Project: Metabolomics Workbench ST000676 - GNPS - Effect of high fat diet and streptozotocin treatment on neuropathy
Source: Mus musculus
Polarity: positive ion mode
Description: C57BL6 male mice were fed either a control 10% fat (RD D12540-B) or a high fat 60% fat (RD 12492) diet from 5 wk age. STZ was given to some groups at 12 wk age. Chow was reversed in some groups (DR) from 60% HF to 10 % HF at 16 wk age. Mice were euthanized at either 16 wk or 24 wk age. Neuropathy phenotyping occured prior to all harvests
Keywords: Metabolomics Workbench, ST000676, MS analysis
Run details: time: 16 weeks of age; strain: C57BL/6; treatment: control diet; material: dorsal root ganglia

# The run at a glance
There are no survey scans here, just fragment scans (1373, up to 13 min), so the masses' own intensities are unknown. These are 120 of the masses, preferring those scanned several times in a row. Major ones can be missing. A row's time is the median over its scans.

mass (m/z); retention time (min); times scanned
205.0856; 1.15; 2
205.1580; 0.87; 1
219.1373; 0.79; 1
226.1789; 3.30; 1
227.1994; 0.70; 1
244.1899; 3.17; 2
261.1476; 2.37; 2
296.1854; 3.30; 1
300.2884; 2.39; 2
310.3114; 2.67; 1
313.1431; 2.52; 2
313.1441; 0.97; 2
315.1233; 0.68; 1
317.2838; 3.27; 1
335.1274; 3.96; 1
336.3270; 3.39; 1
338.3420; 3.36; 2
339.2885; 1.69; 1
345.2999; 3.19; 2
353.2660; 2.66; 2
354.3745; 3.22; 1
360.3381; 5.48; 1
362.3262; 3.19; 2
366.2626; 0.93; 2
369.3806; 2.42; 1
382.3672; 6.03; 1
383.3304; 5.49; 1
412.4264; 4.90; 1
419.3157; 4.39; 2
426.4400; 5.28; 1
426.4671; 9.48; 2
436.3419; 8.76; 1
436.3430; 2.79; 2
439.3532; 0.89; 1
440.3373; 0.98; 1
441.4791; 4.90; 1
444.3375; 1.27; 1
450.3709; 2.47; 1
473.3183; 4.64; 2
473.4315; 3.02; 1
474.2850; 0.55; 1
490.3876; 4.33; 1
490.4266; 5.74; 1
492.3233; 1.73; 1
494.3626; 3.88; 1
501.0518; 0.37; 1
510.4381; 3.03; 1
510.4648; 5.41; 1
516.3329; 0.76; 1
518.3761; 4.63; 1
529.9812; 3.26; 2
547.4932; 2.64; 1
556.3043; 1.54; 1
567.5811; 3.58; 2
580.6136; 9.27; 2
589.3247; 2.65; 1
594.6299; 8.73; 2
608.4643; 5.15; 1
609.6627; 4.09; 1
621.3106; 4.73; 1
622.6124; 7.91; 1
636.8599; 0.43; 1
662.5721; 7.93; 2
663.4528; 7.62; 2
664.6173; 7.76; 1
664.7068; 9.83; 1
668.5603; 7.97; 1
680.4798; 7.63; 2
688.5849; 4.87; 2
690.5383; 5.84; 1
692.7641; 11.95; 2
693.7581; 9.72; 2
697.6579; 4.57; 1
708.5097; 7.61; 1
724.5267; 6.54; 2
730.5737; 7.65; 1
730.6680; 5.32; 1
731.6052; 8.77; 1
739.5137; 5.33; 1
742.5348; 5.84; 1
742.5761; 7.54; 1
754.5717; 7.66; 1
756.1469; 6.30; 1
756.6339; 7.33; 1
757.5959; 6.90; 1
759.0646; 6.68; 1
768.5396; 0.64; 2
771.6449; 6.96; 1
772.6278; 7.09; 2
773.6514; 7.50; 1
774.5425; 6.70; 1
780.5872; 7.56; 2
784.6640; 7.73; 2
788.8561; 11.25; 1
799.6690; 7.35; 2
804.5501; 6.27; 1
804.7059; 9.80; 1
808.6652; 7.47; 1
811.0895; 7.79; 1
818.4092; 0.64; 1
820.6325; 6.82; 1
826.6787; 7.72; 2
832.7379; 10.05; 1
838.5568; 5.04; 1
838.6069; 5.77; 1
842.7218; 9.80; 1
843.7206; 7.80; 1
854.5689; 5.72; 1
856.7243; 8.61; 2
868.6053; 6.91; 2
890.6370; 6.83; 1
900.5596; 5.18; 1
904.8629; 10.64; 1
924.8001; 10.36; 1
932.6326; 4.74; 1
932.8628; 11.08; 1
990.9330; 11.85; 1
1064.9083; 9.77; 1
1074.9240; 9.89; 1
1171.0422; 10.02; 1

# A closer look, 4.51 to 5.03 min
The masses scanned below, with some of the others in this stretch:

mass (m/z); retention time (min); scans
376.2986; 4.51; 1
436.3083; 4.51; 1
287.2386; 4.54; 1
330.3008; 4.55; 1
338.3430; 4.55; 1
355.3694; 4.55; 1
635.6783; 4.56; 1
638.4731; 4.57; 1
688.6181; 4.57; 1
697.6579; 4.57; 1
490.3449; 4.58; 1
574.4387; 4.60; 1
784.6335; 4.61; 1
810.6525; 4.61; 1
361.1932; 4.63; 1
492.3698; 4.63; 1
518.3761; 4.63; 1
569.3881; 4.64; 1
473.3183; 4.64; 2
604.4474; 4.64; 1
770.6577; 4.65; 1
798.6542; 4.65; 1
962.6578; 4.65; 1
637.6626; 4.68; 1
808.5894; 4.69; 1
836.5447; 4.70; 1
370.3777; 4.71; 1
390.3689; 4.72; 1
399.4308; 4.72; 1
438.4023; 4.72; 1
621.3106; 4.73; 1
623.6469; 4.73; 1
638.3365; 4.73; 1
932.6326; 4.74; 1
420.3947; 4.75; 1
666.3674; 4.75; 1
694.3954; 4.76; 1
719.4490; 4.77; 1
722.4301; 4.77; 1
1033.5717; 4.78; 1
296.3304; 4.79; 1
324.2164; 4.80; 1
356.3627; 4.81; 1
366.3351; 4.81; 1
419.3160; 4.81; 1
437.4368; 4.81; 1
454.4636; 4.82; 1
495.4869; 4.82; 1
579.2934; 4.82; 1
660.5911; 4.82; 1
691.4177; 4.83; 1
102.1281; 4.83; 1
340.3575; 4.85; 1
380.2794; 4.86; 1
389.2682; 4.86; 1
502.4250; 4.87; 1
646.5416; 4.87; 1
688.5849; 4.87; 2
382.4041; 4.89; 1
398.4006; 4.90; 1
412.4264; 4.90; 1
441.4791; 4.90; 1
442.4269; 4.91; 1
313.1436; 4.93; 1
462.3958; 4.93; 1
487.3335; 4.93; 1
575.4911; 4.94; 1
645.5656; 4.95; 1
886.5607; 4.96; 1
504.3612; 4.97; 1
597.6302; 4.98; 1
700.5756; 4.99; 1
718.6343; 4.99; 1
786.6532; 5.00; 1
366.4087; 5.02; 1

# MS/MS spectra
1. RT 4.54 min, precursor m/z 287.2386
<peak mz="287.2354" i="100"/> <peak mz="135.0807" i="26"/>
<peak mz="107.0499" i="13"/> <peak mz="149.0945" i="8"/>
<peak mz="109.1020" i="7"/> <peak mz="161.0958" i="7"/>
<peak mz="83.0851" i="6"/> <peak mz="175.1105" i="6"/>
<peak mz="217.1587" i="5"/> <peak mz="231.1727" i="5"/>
Small ions: 135.0807 C9H11O+, 109.1020 C8H13+, 107.0499 C7H7O+, 83.0851 C6H11+. No confident formula. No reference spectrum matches.

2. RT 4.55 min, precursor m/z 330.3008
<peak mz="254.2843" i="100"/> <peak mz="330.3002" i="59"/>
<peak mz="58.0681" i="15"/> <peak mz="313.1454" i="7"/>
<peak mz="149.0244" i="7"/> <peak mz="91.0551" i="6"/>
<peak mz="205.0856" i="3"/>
Tentative composition C19H40NO3+.
Peaks:
330.3002 = precursor
254.2843 = C17H36N+
91.0551 = C7H7+

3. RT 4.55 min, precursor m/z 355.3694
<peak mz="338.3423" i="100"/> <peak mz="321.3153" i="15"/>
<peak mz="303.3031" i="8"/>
Tentative composition C22H47N2O+.
Peaks:
338.3423 = C22H44NO+

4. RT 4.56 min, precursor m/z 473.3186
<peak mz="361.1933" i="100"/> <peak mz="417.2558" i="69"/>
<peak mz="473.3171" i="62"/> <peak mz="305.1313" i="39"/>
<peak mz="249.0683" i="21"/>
Tentative composition C29H46O3P+. Likely class: Benzene and substituted derivatives.
Peaks:
473.3171 = precursor
417.2558 = C25H38O3P+
361.1933 = C21H30O3P+
305.1313 = C17H22O3P+
249.0683 = C13H14O3P+

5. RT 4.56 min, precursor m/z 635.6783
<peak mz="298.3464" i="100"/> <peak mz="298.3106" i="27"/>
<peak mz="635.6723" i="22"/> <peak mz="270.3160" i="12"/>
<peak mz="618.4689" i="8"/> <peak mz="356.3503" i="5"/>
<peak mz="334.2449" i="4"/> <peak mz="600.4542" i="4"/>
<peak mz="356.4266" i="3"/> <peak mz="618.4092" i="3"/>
Ranked ion formulas (unconfirmed): C42H87N2O+, score 0.12. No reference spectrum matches.

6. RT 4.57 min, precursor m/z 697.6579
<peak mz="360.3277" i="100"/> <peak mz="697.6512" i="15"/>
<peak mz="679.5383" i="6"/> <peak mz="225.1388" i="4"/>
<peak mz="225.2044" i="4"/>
Tentative composition C44H86N2NaO2+. Another ion of the same compound would help confirm this.
Peaks:
697.6512 = precursor
360.3277 = C24H42NO+

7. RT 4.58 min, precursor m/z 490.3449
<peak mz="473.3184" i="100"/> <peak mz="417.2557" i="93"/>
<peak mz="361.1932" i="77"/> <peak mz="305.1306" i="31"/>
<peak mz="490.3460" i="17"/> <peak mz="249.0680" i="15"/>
Tentative composition C29H49NO3P+. Likely class: Benzene and substituted derivatives.
Peaks:
490.3460 = precursor
473.3184 = C29H46O3P+
417.2557 = C25H38O3P+
361.1932 = C21H30O3P+
305.1306 = C17H22O3P+
249.0680 = C13H14O3P+

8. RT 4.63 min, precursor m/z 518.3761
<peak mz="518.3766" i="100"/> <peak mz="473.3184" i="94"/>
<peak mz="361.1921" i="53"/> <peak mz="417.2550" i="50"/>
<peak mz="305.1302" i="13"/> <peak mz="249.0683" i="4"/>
Precursor loses C2H7N to 473.3184. Ranked ion formulas (unconfirmed): C31H53NO3P+, score 0.09. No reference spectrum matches.

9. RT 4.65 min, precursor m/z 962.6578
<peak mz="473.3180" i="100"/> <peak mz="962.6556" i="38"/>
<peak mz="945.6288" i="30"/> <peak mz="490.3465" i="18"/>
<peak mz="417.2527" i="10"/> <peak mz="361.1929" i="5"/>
Tentative composition C58H94NO6P2+. Another ion of the same compound would help confirm this.
Peaks:
962.6556 = precursor
945.6288 = C58H91O6P2+
417.2527 = C18H43O6P2+
361.1929 = C21H30O3P+

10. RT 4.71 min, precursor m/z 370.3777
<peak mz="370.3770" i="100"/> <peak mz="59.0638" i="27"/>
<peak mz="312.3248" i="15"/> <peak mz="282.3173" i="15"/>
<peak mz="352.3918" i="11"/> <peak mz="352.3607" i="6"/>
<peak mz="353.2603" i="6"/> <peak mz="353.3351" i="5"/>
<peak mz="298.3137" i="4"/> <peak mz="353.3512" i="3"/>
Precursor loses NH3 to 353.3512. No confident formula. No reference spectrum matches.

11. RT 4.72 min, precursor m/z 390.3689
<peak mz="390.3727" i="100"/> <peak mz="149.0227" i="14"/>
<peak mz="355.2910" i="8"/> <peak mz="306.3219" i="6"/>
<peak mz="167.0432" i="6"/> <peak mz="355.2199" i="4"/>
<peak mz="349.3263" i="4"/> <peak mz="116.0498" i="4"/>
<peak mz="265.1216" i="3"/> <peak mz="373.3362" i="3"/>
Small ions: 116.0498 C8H6N+. No confident formula. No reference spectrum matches.

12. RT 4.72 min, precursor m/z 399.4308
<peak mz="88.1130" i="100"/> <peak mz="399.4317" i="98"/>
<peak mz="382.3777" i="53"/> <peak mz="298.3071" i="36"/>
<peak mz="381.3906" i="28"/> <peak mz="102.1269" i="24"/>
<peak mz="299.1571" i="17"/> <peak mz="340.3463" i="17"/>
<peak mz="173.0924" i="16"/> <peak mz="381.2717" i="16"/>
Small ions: 102.1269 C6H16N+, 88.1130 C5H14N+. No confident formula. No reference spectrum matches.

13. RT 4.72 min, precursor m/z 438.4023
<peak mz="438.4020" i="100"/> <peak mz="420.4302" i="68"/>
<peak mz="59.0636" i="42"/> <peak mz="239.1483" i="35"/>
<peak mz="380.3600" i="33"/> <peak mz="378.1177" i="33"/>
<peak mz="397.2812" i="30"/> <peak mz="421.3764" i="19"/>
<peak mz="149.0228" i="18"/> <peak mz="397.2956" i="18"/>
Precursor loses NH3 to 421.3764. No confident formula. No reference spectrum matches.

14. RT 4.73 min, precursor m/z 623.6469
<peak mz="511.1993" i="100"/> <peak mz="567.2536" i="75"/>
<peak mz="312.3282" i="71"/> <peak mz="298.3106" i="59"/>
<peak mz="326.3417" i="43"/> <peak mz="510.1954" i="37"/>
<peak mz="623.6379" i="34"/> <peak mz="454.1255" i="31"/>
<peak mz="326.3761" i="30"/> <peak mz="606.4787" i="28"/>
Tentative composition C40H83N2O2+. This scan alone may not settle the call.

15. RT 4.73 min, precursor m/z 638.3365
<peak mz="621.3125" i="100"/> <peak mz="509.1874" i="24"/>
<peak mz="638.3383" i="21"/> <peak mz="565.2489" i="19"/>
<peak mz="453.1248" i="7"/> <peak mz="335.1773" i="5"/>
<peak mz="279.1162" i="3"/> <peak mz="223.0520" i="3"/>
Tentative composition C33H54NO7P2+.
Peaks:
638.3383 = precursor
621.3125 = C33H51O7P2+
565.2489 = C29H43O7P2+
509.1874 = C25H35O7P2+
453.1248 = C21H27O7P2+
335.1773 = C19H28O3P+
Ranked candidates for C33H50O7P2 [M+NH4]+:
CC(C)(C)c1ccc(OP2OCC3(CO2)COP(=O)(Oc2ccc(C(C)(C)C)cc2C(C)(C)C)OC3)c(C(C)(C)C)c1 0.39
something else 0.61

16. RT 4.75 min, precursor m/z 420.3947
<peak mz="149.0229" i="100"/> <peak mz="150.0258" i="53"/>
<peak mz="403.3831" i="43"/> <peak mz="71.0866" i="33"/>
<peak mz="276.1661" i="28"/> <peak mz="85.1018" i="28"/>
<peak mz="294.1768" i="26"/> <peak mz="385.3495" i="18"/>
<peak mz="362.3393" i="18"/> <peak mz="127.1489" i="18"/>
Small ions: 127.1489 C9H19+, 85.1018 C6H13+. No confident formula. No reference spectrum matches.

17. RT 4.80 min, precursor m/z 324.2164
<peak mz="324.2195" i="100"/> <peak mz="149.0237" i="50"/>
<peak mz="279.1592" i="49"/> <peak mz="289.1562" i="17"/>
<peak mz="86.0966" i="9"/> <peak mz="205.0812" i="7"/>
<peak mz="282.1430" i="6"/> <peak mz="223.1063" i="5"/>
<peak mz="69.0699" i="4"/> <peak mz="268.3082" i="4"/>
Composition C18H30NO4+; not identified further. This scan alone may not settle the call.
Peaks:
324.2195 = precursor
279.1592 = C16H23O4+
149.0237 = C8H5O3+
86.0966 = C5H12N+
69.0699 = C5H9+

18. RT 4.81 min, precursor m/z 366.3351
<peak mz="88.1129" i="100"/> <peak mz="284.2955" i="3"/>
Composition C23H44NO2+; not identified further. This scan alone may not settle the call.
Peaks:
88.1129 = C5H14N+
Ranked candidates for C23H43NO2 [M+H]+:
N-pentyl-11-[(2S,3R)-3-pentyloxiran-2-yl]undec-9-enamide, CCCCCNC(=O)CCCCCCCC=CCC1OC1CCCCC 0.21
something else 0.79

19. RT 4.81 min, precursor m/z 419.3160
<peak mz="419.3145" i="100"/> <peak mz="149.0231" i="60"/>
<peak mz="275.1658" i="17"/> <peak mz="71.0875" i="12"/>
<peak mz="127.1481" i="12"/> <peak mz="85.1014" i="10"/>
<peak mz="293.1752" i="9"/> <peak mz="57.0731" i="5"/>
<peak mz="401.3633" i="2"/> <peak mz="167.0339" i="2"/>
[M+H]+ of C26H42O4; probably Diisononyl phthalate, CC(C)CCCCCCOC(=O)c1ccccc1C(=O)OCCCCCCC(C)C or a near isomer. Likely class: Benzene and substituted derivatives.
Peaks:
419.3145 = precursor
293.1752 = C17H25O4+
275.1658 = C17H23O3+
149.0231 = C8H5O3+
127.1481 = C9H19+
85.1014 = C6H13+

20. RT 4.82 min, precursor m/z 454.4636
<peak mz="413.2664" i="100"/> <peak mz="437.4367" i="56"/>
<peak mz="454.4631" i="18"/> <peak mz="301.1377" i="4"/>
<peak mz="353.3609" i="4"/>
Tentative composition C29H60NO2+. Some main peaks are unassigned, so the spectrum may be mixed.

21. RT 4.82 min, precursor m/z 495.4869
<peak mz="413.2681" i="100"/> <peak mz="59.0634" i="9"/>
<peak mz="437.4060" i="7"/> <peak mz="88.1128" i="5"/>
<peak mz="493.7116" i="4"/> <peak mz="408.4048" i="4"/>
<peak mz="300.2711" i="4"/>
Tentative composition C31H63N2O2+. Another ion of the same compound would help confirm this.

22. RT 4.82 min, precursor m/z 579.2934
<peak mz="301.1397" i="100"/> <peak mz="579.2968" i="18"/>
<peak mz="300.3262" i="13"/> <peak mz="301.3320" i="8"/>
Tentative composition C32H44NaO8+.
Peaks:
579.2968 = precursor
301.1397 = C16H22NaO4+

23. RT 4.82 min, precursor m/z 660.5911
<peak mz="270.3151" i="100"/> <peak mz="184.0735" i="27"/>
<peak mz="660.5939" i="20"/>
Ranked ion formulas (unconfirmed): C42H78NO4+, score 0.67. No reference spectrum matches.

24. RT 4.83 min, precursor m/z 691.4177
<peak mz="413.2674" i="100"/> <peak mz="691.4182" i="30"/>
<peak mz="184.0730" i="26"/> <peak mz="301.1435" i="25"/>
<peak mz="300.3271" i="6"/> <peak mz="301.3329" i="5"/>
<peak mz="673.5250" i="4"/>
Ion C40H60NaO8+, likely [M+Na]+ of C40H60O8; structure open.
Peaks:
691.4182 = precursor
301.1435 = C18H21O4+

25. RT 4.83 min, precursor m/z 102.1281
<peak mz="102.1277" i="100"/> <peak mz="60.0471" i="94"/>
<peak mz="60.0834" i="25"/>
Tentative composition C6H16N+.

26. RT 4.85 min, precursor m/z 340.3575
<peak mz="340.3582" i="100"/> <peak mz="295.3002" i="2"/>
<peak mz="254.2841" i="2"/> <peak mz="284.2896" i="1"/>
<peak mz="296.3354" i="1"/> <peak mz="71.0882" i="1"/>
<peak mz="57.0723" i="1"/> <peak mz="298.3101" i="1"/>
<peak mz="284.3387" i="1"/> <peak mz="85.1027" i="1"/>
Ion C22H46NO+, likely [M+H]+ of C22H45NO; structure open.

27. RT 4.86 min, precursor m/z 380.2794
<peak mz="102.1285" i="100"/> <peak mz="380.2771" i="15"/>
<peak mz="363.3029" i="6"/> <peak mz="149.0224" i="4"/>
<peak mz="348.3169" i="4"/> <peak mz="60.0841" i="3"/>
Ranked ion formulas (unconfirmed): C22H38NO4+, score 0.64. The first would be C22H37NO4 as [M+H]+. Under C22H38NO4+: peaks explained: 149.0224 C8H5O3+, 102.1285 C6H16N+. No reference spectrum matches.

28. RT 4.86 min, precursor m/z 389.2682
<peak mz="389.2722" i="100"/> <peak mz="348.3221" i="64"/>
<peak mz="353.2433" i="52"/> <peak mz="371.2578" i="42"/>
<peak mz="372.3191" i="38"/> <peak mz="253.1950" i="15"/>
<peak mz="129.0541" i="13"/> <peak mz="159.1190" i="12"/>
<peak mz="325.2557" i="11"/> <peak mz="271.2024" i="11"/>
Precursor loses H2O to 371.2578. No confident formula. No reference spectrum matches.

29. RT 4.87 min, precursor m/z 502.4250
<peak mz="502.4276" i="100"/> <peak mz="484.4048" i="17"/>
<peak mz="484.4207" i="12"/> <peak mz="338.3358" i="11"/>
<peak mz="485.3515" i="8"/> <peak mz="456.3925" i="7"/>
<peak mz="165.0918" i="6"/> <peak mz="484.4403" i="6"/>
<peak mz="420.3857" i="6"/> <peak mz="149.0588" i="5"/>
Tentative composition C32H56NO3+.

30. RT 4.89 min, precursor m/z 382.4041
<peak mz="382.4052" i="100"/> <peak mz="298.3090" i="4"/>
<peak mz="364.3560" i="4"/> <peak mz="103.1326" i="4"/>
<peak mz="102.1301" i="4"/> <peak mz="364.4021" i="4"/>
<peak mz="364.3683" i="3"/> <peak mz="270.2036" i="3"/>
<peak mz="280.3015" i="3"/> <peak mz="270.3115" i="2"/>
Tentative composition C25H52NO+.

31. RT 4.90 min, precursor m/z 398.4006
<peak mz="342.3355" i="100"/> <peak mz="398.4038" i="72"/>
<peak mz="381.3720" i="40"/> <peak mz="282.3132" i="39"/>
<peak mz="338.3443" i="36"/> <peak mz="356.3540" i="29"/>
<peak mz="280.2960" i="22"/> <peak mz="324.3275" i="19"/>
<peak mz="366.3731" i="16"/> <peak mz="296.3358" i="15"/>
Precursor loses C3H6 to 356.3540. No confident formula. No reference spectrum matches.

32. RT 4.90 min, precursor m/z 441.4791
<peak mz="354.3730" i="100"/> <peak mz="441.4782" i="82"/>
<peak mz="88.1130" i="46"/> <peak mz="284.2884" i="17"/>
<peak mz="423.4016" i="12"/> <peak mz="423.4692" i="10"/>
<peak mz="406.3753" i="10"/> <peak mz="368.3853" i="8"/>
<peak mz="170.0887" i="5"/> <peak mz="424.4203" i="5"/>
Small ions: 88.1130 C5H14N+. Ranked ion formulas (unconfirmed): C28H61N2O+, score 0.24. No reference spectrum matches.

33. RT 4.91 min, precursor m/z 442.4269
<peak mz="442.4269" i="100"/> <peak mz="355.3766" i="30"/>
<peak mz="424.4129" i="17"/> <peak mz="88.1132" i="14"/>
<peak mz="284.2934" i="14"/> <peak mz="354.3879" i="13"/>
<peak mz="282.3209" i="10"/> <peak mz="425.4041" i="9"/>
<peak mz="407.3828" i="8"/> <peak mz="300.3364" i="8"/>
Composition C27H56NO3+; not identified further. This scan alone may not settle the call.

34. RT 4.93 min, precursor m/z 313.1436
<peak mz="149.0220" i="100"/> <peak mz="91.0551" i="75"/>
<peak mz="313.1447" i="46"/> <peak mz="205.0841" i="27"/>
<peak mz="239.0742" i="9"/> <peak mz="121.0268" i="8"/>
Composition C19H21O4+; not identified further. This scan alone may not settle the call.

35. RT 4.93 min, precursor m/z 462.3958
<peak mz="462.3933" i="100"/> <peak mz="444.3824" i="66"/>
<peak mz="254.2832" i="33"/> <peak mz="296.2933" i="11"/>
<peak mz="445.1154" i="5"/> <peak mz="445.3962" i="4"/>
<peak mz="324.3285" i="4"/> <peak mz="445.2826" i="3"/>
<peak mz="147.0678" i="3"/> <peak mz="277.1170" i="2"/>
Ion C29H52NO3+, likely [M+H]+ of C29H51NO3; structure open.
Peaks:
462.3933 = precursor
444.3824 = C29H50NO2+
296.2933 = C19H38NO+
254.2832 = C17H36N+

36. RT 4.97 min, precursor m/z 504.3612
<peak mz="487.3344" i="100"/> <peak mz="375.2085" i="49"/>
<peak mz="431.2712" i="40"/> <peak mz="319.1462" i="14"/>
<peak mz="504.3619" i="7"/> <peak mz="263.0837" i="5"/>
Precursor loses NH3 to 487.3344. Ranked ion formulas (unconfirmed): C29H50N3O2S+, score 0.37. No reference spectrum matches.

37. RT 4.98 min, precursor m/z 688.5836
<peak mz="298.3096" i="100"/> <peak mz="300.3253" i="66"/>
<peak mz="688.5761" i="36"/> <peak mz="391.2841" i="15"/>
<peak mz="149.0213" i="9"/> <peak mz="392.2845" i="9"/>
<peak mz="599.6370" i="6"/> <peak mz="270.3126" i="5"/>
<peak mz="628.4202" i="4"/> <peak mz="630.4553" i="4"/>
Ranked ion formulas (unconfirmed): C38H78N3O7+, score 0.09. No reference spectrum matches.

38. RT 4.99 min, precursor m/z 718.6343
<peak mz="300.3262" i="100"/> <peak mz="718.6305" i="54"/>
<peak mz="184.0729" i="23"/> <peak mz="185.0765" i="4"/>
Ranked ion formulas (unconfirmed): C45H84NO5+, score 0.60. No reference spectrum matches.

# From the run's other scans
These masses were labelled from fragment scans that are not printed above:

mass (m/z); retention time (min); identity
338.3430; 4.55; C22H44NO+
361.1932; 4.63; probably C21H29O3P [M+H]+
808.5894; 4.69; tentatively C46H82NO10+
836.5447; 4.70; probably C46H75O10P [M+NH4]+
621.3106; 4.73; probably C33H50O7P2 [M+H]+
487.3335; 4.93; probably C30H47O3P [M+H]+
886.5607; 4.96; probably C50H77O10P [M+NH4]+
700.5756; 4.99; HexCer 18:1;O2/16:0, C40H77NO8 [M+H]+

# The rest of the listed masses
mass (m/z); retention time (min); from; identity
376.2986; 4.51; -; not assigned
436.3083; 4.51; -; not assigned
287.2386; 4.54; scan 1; not assigned
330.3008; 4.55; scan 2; tentatively C19H40NO3+
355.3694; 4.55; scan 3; tentatively C22H47N2O+
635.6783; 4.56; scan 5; not assigned
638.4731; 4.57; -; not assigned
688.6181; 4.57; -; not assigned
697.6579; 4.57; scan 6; tentatively C44H86N2NaO2+
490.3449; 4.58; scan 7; tentatively C29H49NO3P+
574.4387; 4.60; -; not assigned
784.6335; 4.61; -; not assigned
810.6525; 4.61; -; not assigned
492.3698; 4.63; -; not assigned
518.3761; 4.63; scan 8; not assigned
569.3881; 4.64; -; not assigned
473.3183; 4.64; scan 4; tentatively C29H46O3P+
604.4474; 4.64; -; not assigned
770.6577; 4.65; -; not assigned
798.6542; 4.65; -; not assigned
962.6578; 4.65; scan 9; tentatively C58H94NO6P2+
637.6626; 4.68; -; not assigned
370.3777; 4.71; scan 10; not assigned
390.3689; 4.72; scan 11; not assigned
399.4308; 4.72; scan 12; not assigned
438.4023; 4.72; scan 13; not assigned
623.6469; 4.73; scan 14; tentatively C40H83N2O2+
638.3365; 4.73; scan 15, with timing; probably [M+NH4]+ of the molecule that gives 621.3106 (C33H50O7P2)
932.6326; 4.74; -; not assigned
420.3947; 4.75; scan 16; not assigned
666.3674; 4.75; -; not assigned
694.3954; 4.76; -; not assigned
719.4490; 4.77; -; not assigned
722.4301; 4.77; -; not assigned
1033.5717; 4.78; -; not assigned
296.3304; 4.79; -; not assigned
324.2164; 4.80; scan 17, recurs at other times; probably C18H30NO4+ (perhaps background, or a peak's tail)
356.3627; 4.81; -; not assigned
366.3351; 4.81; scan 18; probably C23H44NO2+
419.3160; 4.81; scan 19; likely Diisononyl phthalate or an isomer, C26H42O4 [M+H]+, usually a lab contaminant
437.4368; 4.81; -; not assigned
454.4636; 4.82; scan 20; tentatively C29H60NO2+ (the spectrum may be mixed)
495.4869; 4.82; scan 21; tentatively C31H63N2O2+
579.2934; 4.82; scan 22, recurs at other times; tentatively C32H44NaO8+ (perhaps background, or a peak's tail)
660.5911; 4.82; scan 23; not assigned
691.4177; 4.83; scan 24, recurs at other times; probably C40H60O8 [M+Na]+ (perhaps background, or a peak's tail)
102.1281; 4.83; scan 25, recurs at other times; tentatively C6H16N+ (perhaps background, or a peak's tail)
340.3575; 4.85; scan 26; probably C22H45NO [M+H]+
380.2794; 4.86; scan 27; not assigned
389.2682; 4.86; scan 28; not assigned
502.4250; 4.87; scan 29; tentatively C32H56NO3+
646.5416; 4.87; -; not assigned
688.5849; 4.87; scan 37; not assigned
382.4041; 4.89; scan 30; tentatively C25H52NO+
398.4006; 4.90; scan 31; not assigned
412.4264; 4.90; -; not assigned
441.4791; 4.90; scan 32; not assigned
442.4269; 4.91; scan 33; probably C27H56NO3+
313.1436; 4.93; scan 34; probably C19H21O4+
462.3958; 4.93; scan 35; probably C29H51NO3 [M+H]+
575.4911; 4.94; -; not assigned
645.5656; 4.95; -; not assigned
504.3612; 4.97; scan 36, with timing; probably [M+NH4]+ of the molecule that gives 487.3335 (C30H47O3P)
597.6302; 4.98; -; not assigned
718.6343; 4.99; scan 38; not assigned
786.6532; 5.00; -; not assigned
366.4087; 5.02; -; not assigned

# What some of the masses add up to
- At 4.73 min, 2 masses probably come from one molecule, C33H50O7P2: 621.3106 [M+H]+ and 638.3365 [M+NH4]+.
- At 4.93 min, 2 masses probably come from one molecule, C30H47O3P: 487.3335 [M+H]+ and 504.3612 [M+NH4]+.